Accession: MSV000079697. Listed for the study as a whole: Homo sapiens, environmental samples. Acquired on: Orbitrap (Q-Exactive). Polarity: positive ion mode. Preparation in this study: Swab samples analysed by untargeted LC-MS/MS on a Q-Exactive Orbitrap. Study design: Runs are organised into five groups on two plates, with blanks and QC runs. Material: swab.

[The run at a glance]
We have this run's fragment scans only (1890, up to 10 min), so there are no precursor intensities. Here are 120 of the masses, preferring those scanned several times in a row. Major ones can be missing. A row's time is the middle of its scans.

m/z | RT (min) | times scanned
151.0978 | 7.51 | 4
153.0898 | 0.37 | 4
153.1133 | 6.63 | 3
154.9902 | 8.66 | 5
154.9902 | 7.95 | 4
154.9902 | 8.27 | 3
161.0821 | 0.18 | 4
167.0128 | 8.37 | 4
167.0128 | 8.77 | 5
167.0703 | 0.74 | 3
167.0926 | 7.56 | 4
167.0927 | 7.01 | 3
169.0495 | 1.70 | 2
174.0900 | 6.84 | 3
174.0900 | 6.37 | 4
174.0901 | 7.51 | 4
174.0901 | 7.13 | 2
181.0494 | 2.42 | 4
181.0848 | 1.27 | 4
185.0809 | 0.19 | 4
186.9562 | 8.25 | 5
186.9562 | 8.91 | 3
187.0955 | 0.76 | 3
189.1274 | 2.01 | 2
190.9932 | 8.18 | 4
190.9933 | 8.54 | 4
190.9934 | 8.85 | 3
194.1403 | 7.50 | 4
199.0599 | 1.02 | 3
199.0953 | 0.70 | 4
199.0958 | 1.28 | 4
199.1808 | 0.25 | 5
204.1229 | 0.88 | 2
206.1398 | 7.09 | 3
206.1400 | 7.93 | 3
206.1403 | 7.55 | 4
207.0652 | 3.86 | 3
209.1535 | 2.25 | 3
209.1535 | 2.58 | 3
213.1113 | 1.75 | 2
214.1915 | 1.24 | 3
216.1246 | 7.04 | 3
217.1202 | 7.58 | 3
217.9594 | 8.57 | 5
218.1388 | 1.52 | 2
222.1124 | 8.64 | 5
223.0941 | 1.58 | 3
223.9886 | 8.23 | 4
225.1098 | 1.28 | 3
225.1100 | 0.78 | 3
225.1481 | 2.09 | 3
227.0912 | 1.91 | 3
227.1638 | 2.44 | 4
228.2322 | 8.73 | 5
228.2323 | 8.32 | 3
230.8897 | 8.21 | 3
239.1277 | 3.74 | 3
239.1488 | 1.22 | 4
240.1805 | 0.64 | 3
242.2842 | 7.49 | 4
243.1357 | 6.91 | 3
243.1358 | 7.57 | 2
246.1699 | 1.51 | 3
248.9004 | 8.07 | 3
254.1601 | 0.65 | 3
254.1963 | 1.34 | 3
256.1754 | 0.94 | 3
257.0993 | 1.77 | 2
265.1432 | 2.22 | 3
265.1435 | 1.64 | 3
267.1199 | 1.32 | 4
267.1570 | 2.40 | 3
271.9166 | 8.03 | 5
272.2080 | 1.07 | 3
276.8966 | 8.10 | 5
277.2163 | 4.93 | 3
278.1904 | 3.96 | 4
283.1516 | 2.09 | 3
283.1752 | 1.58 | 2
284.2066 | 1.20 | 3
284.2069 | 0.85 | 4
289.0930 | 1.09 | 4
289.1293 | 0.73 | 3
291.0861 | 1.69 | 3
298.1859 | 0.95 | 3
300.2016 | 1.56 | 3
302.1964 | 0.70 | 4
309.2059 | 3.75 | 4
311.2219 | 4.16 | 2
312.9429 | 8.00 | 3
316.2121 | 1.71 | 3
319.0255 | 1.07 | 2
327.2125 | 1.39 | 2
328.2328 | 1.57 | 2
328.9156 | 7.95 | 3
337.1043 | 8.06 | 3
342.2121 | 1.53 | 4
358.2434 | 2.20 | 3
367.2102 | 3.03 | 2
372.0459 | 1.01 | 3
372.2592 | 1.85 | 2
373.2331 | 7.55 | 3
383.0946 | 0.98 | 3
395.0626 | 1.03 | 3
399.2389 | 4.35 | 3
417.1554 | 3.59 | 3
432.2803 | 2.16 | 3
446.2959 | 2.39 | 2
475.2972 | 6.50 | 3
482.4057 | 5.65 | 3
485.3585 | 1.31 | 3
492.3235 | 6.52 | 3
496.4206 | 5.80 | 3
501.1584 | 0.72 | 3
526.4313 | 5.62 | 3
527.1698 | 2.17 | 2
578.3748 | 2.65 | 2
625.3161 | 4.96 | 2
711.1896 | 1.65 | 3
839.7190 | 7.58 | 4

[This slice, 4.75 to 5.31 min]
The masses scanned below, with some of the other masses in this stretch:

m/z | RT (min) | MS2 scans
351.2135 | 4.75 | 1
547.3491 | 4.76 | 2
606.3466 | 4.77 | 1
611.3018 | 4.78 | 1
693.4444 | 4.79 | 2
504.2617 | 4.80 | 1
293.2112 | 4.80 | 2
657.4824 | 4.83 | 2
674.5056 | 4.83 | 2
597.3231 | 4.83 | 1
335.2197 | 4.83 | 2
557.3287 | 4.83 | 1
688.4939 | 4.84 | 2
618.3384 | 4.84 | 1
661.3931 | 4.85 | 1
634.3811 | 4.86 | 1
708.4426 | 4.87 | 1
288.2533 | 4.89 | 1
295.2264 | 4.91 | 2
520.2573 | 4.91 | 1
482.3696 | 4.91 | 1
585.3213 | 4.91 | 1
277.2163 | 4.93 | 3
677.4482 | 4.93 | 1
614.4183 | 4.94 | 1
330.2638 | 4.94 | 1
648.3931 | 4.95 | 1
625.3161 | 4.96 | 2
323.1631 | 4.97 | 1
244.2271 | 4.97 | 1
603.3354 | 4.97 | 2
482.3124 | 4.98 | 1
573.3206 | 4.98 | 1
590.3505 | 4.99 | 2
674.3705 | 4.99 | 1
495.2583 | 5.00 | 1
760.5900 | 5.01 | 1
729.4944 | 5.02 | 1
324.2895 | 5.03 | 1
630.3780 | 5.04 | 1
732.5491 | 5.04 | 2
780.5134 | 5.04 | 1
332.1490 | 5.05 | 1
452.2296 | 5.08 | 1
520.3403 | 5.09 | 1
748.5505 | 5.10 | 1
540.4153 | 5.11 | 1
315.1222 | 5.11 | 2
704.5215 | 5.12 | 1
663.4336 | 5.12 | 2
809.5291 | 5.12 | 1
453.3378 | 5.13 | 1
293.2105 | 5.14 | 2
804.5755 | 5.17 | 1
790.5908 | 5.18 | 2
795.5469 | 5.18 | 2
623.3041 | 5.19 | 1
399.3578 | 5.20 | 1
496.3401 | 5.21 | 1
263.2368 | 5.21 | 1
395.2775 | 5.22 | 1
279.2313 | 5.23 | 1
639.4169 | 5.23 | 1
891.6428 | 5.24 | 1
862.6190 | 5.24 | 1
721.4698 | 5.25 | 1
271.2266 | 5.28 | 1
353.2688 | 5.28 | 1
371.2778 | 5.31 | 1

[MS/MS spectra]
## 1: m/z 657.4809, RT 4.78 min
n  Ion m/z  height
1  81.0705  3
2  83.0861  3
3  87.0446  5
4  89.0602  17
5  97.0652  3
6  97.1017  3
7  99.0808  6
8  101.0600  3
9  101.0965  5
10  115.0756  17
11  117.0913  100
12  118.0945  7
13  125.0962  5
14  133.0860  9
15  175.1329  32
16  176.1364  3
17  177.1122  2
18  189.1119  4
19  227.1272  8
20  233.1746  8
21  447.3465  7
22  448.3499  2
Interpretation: [M+H]+ of C33H68O12, probably PPG (11), CC(O)COC(C)COC(C)COC(C)COC(C)COC(C)COC(C)COC(C)COC(C)COC(C)COC(C)CO. This scan alone may not settle the call. (p = 0.71).
Structure candidates for C33H68O12 [M+H]+, most likely first:
PPG (11), CC(O)COC(C)COC(C)COC(C)COC(C)COC(C)COC(C)COC(C)COC(C)COC(C)COC(C)CO, p=0.71
not listed, p=0.29
Assigned peaks:
233.1746: C12H25O4+
175.1329: C9H19O3+
125.0962: C8H13O+
117.0913: C6H13O2+
115.0756: C6H11O2+
101.0965: C6H13O+
99.0808: C6H11O+
89.0602: C4H9O2+ from *COC(C)CO
87.0446: C4H7O2+

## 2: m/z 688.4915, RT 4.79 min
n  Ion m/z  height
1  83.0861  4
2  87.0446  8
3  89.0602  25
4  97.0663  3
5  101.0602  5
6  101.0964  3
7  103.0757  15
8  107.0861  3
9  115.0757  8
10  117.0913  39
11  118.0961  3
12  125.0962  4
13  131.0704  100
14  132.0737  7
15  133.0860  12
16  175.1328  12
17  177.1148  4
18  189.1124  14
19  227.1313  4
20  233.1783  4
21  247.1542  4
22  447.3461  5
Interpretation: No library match. Tentative formulas, best first: C37H71NO8P+ 0.63. If right, neutral C37H70NO8P, [M+H]+. Assuming C37H71NO8P+: fragment formulas: 447.3461 C28H47O4+, 189.1124 C9H17O4+, 175.1328 C9H19O3+, 131.0704 C6H11O3+, 125.0962 C8H13O+, 117.0913 C6H13O2+, 115.0757 C6H11O2+, 103.0757 C5H11O2+, 101.0602 C5H9O2+, 87.0446 C4H7O2+.

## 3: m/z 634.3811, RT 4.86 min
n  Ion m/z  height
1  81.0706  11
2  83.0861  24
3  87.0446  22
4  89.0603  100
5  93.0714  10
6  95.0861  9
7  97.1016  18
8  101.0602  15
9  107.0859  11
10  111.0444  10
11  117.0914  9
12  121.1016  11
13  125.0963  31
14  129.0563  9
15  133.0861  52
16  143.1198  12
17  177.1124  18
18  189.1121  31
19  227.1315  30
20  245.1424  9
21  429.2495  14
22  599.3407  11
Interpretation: Tentative composition C31H56NO12+. (p = 0.86).
Assigned peaks:
429.2495: C22H37O8+
227.1315: C15H17NO+•
189.1121: C9H17O4+
177.1124: C8H17O4+
125.0963: C8H13O+
121.1016: C9H13+
117.0914: C6H13O2+
111.0444: C6H7O2+
107.0859: C8H11+
101.0602: C5H9O2+
97.1016: C7H13+
95.0861: C7H11+
89.0603: C4H9O2+
87.0446: C4H7O2+
83.0861: C6H11+
81.0706: C6H9+

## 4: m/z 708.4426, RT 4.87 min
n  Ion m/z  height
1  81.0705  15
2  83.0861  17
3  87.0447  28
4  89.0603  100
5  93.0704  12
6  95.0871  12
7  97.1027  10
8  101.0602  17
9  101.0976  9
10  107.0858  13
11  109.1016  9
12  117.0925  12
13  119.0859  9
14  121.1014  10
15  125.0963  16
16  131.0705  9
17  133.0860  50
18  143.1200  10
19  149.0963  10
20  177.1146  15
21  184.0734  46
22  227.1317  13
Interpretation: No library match. Tentative formulas, best first: C35H67NO11P+ 0.17; C37H62N3O10+ 0.09. Low-mass fragments fit 149.0963 C10H13O+, 131.0705 C6H11O3+, 125.0963 C8H13O+, 121.1014 C9H13+, 119.0859 C9H11+, 109.1016 C8H13+, 107.0858 C8H11+, 101.0602 C5H9O2+, 93.0704 C7H9+, 89.0603 C4H9O2+, 87.0447 C4H7O2+, 83.0861 C6H11+, 81.0705 C6H9+. Often a marker: 89.0603 (polyethylene glycol unit); isomers are possible.

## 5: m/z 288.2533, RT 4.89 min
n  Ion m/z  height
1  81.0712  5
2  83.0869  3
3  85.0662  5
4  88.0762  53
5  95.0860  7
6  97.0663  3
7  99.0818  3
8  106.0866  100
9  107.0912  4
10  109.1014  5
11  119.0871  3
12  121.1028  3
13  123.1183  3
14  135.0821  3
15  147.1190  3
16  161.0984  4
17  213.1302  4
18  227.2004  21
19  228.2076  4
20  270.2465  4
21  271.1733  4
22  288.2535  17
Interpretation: Tentatively Lauryl diethanolamide, CCCCCCCCCCCC(=O)N(CCO)CCO or a related isomer (C16H33NO3, [M+H]+). This scan alone may not settle the call. (p = 0.67).
Assigned peaks:
288.2535: precursor
227.2004: C14H27O2+ (C2H7NO lost)
109.1014: C8H13+
106.0866: C4H12NO2+
95.0860: C7H11+
88.0762: C4H10NO+

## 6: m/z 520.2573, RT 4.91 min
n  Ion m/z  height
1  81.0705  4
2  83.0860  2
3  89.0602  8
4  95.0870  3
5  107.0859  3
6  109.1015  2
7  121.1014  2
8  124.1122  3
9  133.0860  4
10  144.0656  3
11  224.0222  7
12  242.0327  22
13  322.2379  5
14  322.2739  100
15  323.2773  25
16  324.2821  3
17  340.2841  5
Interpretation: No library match. Tentative formulas, best first: C24H42NO9S+ 0.35. Low-mass fragments fit 89.0602 C4H9O2+.

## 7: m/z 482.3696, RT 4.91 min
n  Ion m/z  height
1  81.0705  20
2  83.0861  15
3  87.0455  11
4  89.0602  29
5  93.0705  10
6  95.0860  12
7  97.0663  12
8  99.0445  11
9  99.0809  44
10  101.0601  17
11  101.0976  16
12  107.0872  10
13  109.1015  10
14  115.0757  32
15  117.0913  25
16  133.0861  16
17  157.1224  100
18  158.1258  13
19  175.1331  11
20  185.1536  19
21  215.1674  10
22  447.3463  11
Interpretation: Ion C24H52NO8+, likely [M+NH4]+ of C24H48O8; structure open. (p = 0.91).
Assigned peaks:
185.1536: C11H21O2+
175.1331: C9H19O3+
157.1224: C9H17O2+
117.0913: C6H13O2+
115.0757: C6H11O2+
109.1015: C8H13+
101.0601: C5H9O2+
99.0809: C6H11O+
99.0445: C5H7O2+
95.0860: C7H11+
93.0705: C7H9+
89.0602: C4H9O2+
83.0861: C6H11+
81.0705: C6H9+

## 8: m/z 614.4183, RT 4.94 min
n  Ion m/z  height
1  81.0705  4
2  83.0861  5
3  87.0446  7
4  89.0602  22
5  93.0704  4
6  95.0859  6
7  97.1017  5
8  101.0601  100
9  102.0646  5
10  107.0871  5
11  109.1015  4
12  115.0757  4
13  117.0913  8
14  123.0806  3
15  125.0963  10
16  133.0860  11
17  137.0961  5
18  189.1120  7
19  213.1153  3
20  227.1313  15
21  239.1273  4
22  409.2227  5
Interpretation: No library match. No confident formula. Low-mass fragments fit 125.0963 C8H13O+, 117.0913 C6H13O2+, 101.0601 C5H9O2+, 97.1017 C7H13+, 95.0859 C7H11+, 89.0602 C4H9O2+, 87.0446 C4H7O2+, 83.0861 C6H11+. Often a marker: 89.0602 (polyethylene glycol unit); isomers are possible.

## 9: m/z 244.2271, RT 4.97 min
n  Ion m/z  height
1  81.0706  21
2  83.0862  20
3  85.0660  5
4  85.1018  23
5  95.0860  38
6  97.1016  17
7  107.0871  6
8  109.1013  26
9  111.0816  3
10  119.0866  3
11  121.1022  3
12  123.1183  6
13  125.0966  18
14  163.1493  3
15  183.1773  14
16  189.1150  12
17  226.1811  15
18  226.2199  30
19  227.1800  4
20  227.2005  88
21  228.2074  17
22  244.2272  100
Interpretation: Composition C14H30NO2+; not identified further. (p = 1.00). Class: Organonitrogen compounds.
Assigned peaks:
244.2272: precursor
227.2005: C14H27O2+ (NH3 lost)
125.0966: C8H13O+
109.1013: C8H13+
97.1016: C7H13+
95.0860: C7H11+
85.1018: C6H13+
85.0660: C5H9O+
83.0862: C6H11+
81.0706: C6H9+

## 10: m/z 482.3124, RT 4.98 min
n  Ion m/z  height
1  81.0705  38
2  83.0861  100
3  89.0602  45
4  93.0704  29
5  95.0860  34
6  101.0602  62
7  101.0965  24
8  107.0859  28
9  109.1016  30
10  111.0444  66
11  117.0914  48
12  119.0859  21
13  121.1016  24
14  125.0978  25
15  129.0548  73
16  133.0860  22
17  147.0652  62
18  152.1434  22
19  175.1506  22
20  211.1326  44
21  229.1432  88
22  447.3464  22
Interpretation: Tentative composition C26H44NO7+. (p = 0.79).
Assigned peaks:
229.1432: C12H21O4+
211.1326: C12H19O3+
152.1434: C10H18N+
147.0652: C6H11O4+
129.0548: C6H9O3+
121.1016: C9H13+
119.0859: C9H11+
117.0914: C6H13O2+
111.0444: C6H7O2+
109.1016: C8H13+
107.0859: C8H11+
101.0965: C6H13O+
101.0602: C5H9O2+
95.0860: C7H11+
93.0704: C7H9+
83.0861: C6H11+
81.0705: C6H9+

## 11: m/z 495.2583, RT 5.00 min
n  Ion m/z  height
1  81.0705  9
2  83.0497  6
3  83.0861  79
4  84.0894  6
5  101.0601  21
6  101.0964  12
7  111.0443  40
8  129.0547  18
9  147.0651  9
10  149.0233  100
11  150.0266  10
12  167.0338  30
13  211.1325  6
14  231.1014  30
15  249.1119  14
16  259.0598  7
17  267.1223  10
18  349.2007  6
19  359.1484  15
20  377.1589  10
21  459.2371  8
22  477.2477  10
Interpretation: Composition C26H39O9+; not identified further. (p = 0.96).
Assigned peaks:
477.2477: C26H37O8+ (H2O lost)
459.2371: C26H35O7+ (2 H2O lost)
377.1589: C20H25O7+
349.2007: C20H29O5+
267.1223: C14H19O5+
259.0598: C14H11O5+
249.1119: C14H17O4+
231.1014: C14H15O3+
211.1325: C12H19O3+
167.0338: C8H7O4+
149.0233: C8H5O3+
147.0651: C6H11O4+
129.0547: C6H9O3+
111.0443: C6H7O2+
101.0964: C6H13O+
101.0601: C5H9O2+
83.0861: C6H11+
83.0497: C5H7O+
81.0705: C6H9+

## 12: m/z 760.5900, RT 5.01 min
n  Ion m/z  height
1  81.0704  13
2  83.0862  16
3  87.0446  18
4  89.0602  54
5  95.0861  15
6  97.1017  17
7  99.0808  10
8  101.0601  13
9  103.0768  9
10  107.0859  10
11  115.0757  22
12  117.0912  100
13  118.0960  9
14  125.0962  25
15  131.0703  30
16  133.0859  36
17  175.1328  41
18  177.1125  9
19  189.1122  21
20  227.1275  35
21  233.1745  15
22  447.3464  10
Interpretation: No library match. No confident formula. Low-mass fragments fit 125.0962 C8H13O+, 117.0912 C6H13O2+, 115.0757 C6H11O2+, 107.0859 C8H11+, 101.0601 C5H9O2+, 99.0808 C6H11O+, 97.1017 C7H13+, 95.0861 C7H11+, 89.0602 C4H9O2+, 87.0446 C4H7O2+, 83.0862 C6H11+, 81.0704 C6H9+. Often a marker: 89.0602 (polyethylene glycol unit); isomers are possible.

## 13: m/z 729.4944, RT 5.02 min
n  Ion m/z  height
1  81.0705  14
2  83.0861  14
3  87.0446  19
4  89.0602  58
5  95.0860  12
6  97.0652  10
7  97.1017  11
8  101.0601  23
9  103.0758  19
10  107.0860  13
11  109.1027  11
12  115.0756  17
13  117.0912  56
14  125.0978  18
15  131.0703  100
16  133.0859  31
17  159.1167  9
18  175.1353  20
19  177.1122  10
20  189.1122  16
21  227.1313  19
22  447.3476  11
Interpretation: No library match. No confident formula. Low-mass fragments fit 159.1167 C12H15+, 117.0912 C6H13O2+, 115.0756 C6H11O2+, 107.0860 C8H11+, 103.0758 C5H11O2+, 101.0601 C5H9O2+, 97.1017 C7H13+, 97.0652 C6H9O+, 95.0860 C7H11+, 89.0602 C4H9O2+, 87.0446 C4H7O2+, 83.0861 C6H11+, 81.0705 C6H9+. Often a marker: 89.0602 (polyethylene glycol unit); isomers are possible.

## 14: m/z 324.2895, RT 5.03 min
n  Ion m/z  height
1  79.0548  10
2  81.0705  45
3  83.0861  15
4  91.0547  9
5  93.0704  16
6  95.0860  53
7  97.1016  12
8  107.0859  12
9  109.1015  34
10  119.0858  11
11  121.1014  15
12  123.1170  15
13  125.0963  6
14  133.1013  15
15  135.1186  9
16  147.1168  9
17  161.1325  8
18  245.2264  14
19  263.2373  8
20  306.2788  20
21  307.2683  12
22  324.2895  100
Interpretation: Composition C20H38NO2+; not identified further. (p = 1.00).
Assigned peaks:
324.2895: precursor
306.2788: C20H36NO+ (H2O lost)
263.2373: C18H31O+ (C2H7NO lost)
245.2264: C18H29+
161.1325: C12H17+
147.1168: C11H15+
125.0963: C8H13O+
123.1170: C9H15+
121.1014: C9H13+
119.0858: C9H11+
109.1015: C8H13+
107.0859: C8H11+
97.1016: C7H13+
95.0860: C7H11+
93.0704: C7H9+
91.0547: C7H7+
83.0861: C6H11+
81.0705: C6H9+
79.0548: C6H7+

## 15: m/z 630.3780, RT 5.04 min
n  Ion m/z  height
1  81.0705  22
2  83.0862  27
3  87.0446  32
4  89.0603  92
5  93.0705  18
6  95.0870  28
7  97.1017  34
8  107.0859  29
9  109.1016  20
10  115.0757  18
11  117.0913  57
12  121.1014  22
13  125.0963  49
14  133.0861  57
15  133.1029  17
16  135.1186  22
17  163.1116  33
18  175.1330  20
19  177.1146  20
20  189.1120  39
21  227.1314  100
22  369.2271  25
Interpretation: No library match. Tentative formulas, best first: C32H57NO9P+ 0.20. Low-mass fragments fit 125.0963 C8H13O+, 121.1014 C9H13+, 117.0913 C6H13O2+, 115.0757 C6H11O2+, 109.1016 C8H13+, 107.0859 C8H11+, 97.1017 C7H13+, 93.0705 C7H9+, 89.0603 C4H9O2+, 87.0446 C4H7O2+, 83.0862 C6H11+, 81.0705 C6H9+. Often a marker: 89.0603 (polyethylene glycol unit); isomers are possible.

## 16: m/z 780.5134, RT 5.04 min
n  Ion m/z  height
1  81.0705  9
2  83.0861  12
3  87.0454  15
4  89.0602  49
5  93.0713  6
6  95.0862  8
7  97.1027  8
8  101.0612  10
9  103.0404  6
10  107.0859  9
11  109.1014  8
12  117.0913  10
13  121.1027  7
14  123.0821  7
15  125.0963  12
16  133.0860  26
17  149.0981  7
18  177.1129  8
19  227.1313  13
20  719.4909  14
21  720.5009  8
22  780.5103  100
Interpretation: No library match. No confident formula. Low-mass fragments fit 125.0963 C8H13O+, 117.0913 C6H13O2+, 109.1014 C8H13+, 107.0859 C8H11+, 95.0862 C7H11+, 89.0602 C4H9O2+, 83.0861 C6H11+, 81.0705 C6H9+. Often a marker: 89.0602 (polyethylene glycol unit); isomers are possible.

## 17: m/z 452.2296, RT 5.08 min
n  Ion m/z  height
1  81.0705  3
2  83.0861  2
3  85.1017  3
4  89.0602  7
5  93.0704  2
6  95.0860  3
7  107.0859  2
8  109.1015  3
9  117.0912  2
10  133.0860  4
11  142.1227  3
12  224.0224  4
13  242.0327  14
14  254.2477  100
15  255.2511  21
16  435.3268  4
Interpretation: Tentative composition C20H38NO8S+. (p = 0.57).
Structure candidates for C20H37NO8S [M+H]+, most likely first:
4-oxo-2-sulfo-4-[2-(tetradecanoylamino)ethoxy]butanoic acid, CCCCCCCCCCCCCC(O)=NCCOC(=O)CC(C(=O)O)S(=O)(=O)O, p=0.19
not listed, p=0.81
Assigned peaks:
254.2477: C16H32NO+
242.0327: C6H12NO7S+
224.0224: C6H10NO6S+
89.0602: C4H9O2+

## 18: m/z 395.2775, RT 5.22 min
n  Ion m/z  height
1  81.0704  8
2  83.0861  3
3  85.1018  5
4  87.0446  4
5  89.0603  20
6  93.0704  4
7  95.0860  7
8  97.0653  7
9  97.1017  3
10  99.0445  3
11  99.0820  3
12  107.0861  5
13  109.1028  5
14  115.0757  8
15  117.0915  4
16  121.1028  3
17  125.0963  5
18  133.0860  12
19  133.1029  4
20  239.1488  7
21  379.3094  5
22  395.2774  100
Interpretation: Tentative composition C21H40NaO5+. (p = 0.56).
Assigned peaks:
395.2774: precursor
125.0963: C8H13O+
117.0915: C6H13O2+
115.0757: C6H11O2+
107.0861: C8H11+
99.0445: C5H7O2+
97.1017: C7H13+
97.0653: C6H9O+
95.0860: C7H11+
93.0704: C7H9+
87.0446: C4H7O2+
85.1018: C6H13+
83.0861: C6H11+
81.0704: C6H9+

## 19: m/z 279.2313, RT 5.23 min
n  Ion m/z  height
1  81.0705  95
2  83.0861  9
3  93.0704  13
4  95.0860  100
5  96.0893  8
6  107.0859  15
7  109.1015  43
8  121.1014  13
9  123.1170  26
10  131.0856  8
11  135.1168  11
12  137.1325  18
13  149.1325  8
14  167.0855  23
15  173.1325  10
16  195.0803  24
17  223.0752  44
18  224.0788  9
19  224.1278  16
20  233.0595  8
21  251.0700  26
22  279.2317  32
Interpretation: Composition C18H31O2+; not identified further. (p = 1.00).
Assigned peaks:
279.2317: precursor
149.1325: C11H17+
137.1325: C10H17+
135.1168: C10H15+
131.0856: C10H11+
123.1170: C9H15+
121.1014: C9H13+
109.1015: C8H13+
107.0859: C8H11+
95.0860: C7H11+
93.0704: C7H9+
83.0861: C6H11+
81.0705: C6H9+

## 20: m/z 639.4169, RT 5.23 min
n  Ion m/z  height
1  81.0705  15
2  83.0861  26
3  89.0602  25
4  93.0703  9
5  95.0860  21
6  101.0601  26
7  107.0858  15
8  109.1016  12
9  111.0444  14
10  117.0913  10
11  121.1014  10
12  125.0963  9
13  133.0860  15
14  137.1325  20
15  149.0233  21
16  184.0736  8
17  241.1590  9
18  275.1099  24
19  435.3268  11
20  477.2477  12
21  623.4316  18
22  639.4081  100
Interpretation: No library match. No confident formula. Low-mass fragments fit 137.1325 C10H17+, 125.0963 C8H13O+, 121.1014 C9H13+, 117.0913 C6H13O2+, 111.0444 C6H7O2+, 109.1016 C8H13+, 107.0858 C8H11+, 101.0601 C5H9O2+, 95.0860 C7H11+, 93.0703 C7H9+, 89.0602 C4H9O2+, 83.0861 C6H11+, 81.0705 C6H9+. Often a marker: 89.0602 (polyethylene glycol unit); isomers are possible.

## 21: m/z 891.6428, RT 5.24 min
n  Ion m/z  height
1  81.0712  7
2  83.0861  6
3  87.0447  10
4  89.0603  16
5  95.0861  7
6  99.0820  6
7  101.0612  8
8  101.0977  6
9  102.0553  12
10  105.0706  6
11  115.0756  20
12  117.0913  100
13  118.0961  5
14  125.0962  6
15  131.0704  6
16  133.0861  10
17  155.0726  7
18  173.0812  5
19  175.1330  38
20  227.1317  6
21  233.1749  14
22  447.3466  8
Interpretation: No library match. No confident formula. Low-mass fragments fit 117.0913 C6H13O2+, 115.0756 C6H11O2+, 105.0706 C8H9+, 102.0553 C4H8NO2+, 95.0861 C7H11+, 89.0603 C4H9O2+, 87.0447 C4H7O2+, 83.0861 C6H11+. Often a marker: 89.0603 (polyethylene glycol unit); isomers are possible.

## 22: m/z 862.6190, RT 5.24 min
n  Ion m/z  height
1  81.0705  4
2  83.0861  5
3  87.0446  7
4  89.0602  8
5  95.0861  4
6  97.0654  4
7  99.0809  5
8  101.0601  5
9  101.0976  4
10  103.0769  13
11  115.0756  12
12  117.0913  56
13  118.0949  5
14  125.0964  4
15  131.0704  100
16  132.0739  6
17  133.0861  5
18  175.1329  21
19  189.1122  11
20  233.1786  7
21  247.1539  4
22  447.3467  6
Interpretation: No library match. No confident formula. Low-mass fragments fit 117.0913 C6H13O2+, 115.0756 C6H11O2+, 101.0601 C5H9O2+, 99.0809 C6H11O+, 89.0602 C4H9O2+, 87.0446 C4H7O2+, 83.0861 C6H11+.

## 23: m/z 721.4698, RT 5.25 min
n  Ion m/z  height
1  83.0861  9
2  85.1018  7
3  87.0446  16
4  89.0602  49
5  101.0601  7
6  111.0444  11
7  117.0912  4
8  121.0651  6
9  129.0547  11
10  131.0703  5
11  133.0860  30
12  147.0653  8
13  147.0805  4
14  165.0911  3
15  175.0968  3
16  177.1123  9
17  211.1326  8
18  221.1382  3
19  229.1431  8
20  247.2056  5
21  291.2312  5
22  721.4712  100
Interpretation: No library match. No confident formula. Low-mass fragments fit 121.0651 C8H9O+, 117.0912 C6H13O2+, 111.0444 C6H7O2+, 101.0601 C5H9O2+, 89.0602 C4H9O2+, 87.0446 C4H7O2+, 85.1018 C6H13+, 83.0861 C6H11+. Often a marker: 89.0602 (polyethylene glycol unit); isomers are possible.

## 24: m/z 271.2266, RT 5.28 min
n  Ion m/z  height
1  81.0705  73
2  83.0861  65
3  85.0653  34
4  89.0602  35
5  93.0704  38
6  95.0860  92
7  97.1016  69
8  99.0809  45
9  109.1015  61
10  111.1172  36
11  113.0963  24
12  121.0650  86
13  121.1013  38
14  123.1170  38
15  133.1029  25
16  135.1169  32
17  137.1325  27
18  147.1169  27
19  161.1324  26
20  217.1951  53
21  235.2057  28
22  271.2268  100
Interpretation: Ion C16H31O3+, likely [M+H]+ of C16H30O3; structure open. (p = 0.91).
Assigned peaks:
271.2268: precursor
235.2057: C16H27O+ (2 H2O lost)
217.1951: C16H25+ (3 H2O lost)
147.1169: C11H15+
137.1325: C10H17+
135.1169: C10H15+
123.1170: C9H15+
121.1013: C9H13+
121.0650: C8H9O+
113.0963: C7H13O+
111.1172: C8H15+
109.1015: C8H13+
99.0809: C6H11O+
97.1016: C7H13+
95.0860: C7H11+
93.0704: C7H9+
85.0653: C5H9O+
83.0861: C6H11+
81.0705: C6H9+

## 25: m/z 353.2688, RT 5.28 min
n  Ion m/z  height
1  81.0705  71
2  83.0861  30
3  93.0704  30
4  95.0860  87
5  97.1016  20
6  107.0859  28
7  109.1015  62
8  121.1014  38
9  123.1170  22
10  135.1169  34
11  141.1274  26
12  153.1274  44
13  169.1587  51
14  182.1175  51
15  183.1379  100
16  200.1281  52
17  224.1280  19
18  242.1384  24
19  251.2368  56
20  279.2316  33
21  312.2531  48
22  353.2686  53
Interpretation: Composition C21H37O4+; not identified further. (p = 1.00).
Assigned peaks:
353.2686: precursor
279.2316: C18H31O2+ (C3H6O2 lost)
251.2368: C17H31O+
183.1379: C11H19O2+
169.1587: C11H21O+
153.1274: C10H17O+
141.1274: C9H17O+
135.1169: C10H15+
123.1170: C9H15+
121.1014: C9H13+
109.1015: C8H13+
107.0859: C8H11+
97.1016: C7H13+
95.0860: C7H11+
93.0704: C7H9+
83.0861: C6H11+
81.0705: C6H9+

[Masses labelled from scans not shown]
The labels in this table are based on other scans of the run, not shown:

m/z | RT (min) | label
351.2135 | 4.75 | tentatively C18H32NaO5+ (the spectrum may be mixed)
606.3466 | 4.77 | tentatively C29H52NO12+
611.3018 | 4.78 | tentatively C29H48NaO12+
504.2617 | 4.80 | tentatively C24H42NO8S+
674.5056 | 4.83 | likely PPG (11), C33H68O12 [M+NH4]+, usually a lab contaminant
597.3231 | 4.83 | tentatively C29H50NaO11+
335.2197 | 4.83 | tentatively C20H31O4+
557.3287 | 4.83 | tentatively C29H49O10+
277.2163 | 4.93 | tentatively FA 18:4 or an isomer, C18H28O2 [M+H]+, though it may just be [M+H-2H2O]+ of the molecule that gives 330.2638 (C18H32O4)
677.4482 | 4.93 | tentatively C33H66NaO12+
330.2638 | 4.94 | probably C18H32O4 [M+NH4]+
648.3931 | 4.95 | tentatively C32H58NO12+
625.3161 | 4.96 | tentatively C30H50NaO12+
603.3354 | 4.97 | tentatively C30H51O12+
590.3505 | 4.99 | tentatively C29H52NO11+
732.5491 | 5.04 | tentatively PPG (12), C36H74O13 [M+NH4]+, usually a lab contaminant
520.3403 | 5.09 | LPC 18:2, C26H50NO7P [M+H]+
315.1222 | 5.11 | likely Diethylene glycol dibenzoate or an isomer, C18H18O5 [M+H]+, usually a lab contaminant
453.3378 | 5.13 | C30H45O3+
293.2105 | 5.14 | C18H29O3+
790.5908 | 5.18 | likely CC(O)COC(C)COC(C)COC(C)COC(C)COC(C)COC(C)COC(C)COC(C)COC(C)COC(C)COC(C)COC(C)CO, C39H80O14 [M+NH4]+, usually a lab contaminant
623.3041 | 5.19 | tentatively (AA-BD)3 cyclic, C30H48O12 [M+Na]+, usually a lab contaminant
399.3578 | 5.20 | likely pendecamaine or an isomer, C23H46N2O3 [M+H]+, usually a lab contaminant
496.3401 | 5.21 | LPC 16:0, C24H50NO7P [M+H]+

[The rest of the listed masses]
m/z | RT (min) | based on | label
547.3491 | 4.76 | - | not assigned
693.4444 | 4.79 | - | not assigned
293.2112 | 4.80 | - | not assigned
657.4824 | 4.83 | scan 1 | likely PPG (11), C33H68O12 [M+H]+, usually a lab contaminant
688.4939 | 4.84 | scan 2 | not assigned
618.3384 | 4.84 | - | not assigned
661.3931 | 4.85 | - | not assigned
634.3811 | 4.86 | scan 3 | tentatively C31H56NO12+
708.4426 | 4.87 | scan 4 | not assigned
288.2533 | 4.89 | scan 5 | tentatively Lauryl diethanolamide or an isomer, C16H33NO3 [M+H]+, usually a lab contaminant
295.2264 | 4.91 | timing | probably [M+H-H2O]+ of the molecule that gives 330.2638 (C18H32O4)
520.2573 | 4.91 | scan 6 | not assigned
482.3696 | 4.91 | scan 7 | probably C24H48O8 [M+NH4]+
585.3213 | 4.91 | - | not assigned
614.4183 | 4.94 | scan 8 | not assigned
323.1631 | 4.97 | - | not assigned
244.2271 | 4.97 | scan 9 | C14H30NO2+
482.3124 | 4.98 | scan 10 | tentatively C26H44NO7+
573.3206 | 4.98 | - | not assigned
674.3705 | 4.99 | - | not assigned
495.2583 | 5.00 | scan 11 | C26H39O9+
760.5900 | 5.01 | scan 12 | not assigned
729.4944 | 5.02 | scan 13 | not assigned
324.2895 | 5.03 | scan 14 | C20H38NO2+
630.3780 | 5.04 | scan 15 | not assigned
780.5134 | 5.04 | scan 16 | not assigned
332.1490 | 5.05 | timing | probably [M+NH4]+ of the molecule that gives 315.1222 (likely Diethylene glycol dibenzoate or an isomer), usually a lab contaminant
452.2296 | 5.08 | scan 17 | tentatively C20H38NO8S+
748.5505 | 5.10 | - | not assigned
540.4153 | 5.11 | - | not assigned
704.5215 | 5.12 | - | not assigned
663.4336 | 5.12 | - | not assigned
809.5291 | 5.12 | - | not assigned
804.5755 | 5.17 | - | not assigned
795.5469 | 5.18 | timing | probably [M+Na]+ of the molecule that gives 790.5908 (C39H80O14), usually a lab contaminant
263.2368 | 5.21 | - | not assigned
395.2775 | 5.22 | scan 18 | tentatively C21H40NaO5+
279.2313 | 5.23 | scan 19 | C18H31O2+
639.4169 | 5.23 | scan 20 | not assigned
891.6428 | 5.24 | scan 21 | not assigned
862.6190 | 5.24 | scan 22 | not assigned
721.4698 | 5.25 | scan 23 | not assigned
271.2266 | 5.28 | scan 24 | probably C16H30O3 [M+H]+
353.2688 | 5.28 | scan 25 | C21H37O4+, in a PEG-type series, so probably a contaminant
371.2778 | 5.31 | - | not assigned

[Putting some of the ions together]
- At 4.94 min, 2 masses probably come from one molecule, C18H32O4: 330.2638 [M+NH4]+ and 295.2264 [M+H-H2O]+.
- At 5.11 min, 2 masses probably come from one molecule, likely Diethylene glycol dibenzoate or an isomer (C18H18O5), usually a lab contaminant: 315.1222 [M+H]+ and 332.1490 [M+NH4]+.
- At 5.18 min, 2 masses probably come from one molecule, likely CC(O)COC(C)COC(C)COC(C)COC(C)COC(C)COC(C)COC(C)COC(C)COC(C)COC(C)COC(C)COC(C)CO (C39H80O14), usually a lab contaminant: 790.5908 [M+NH4]+ and 795.5469 [M+Na]+.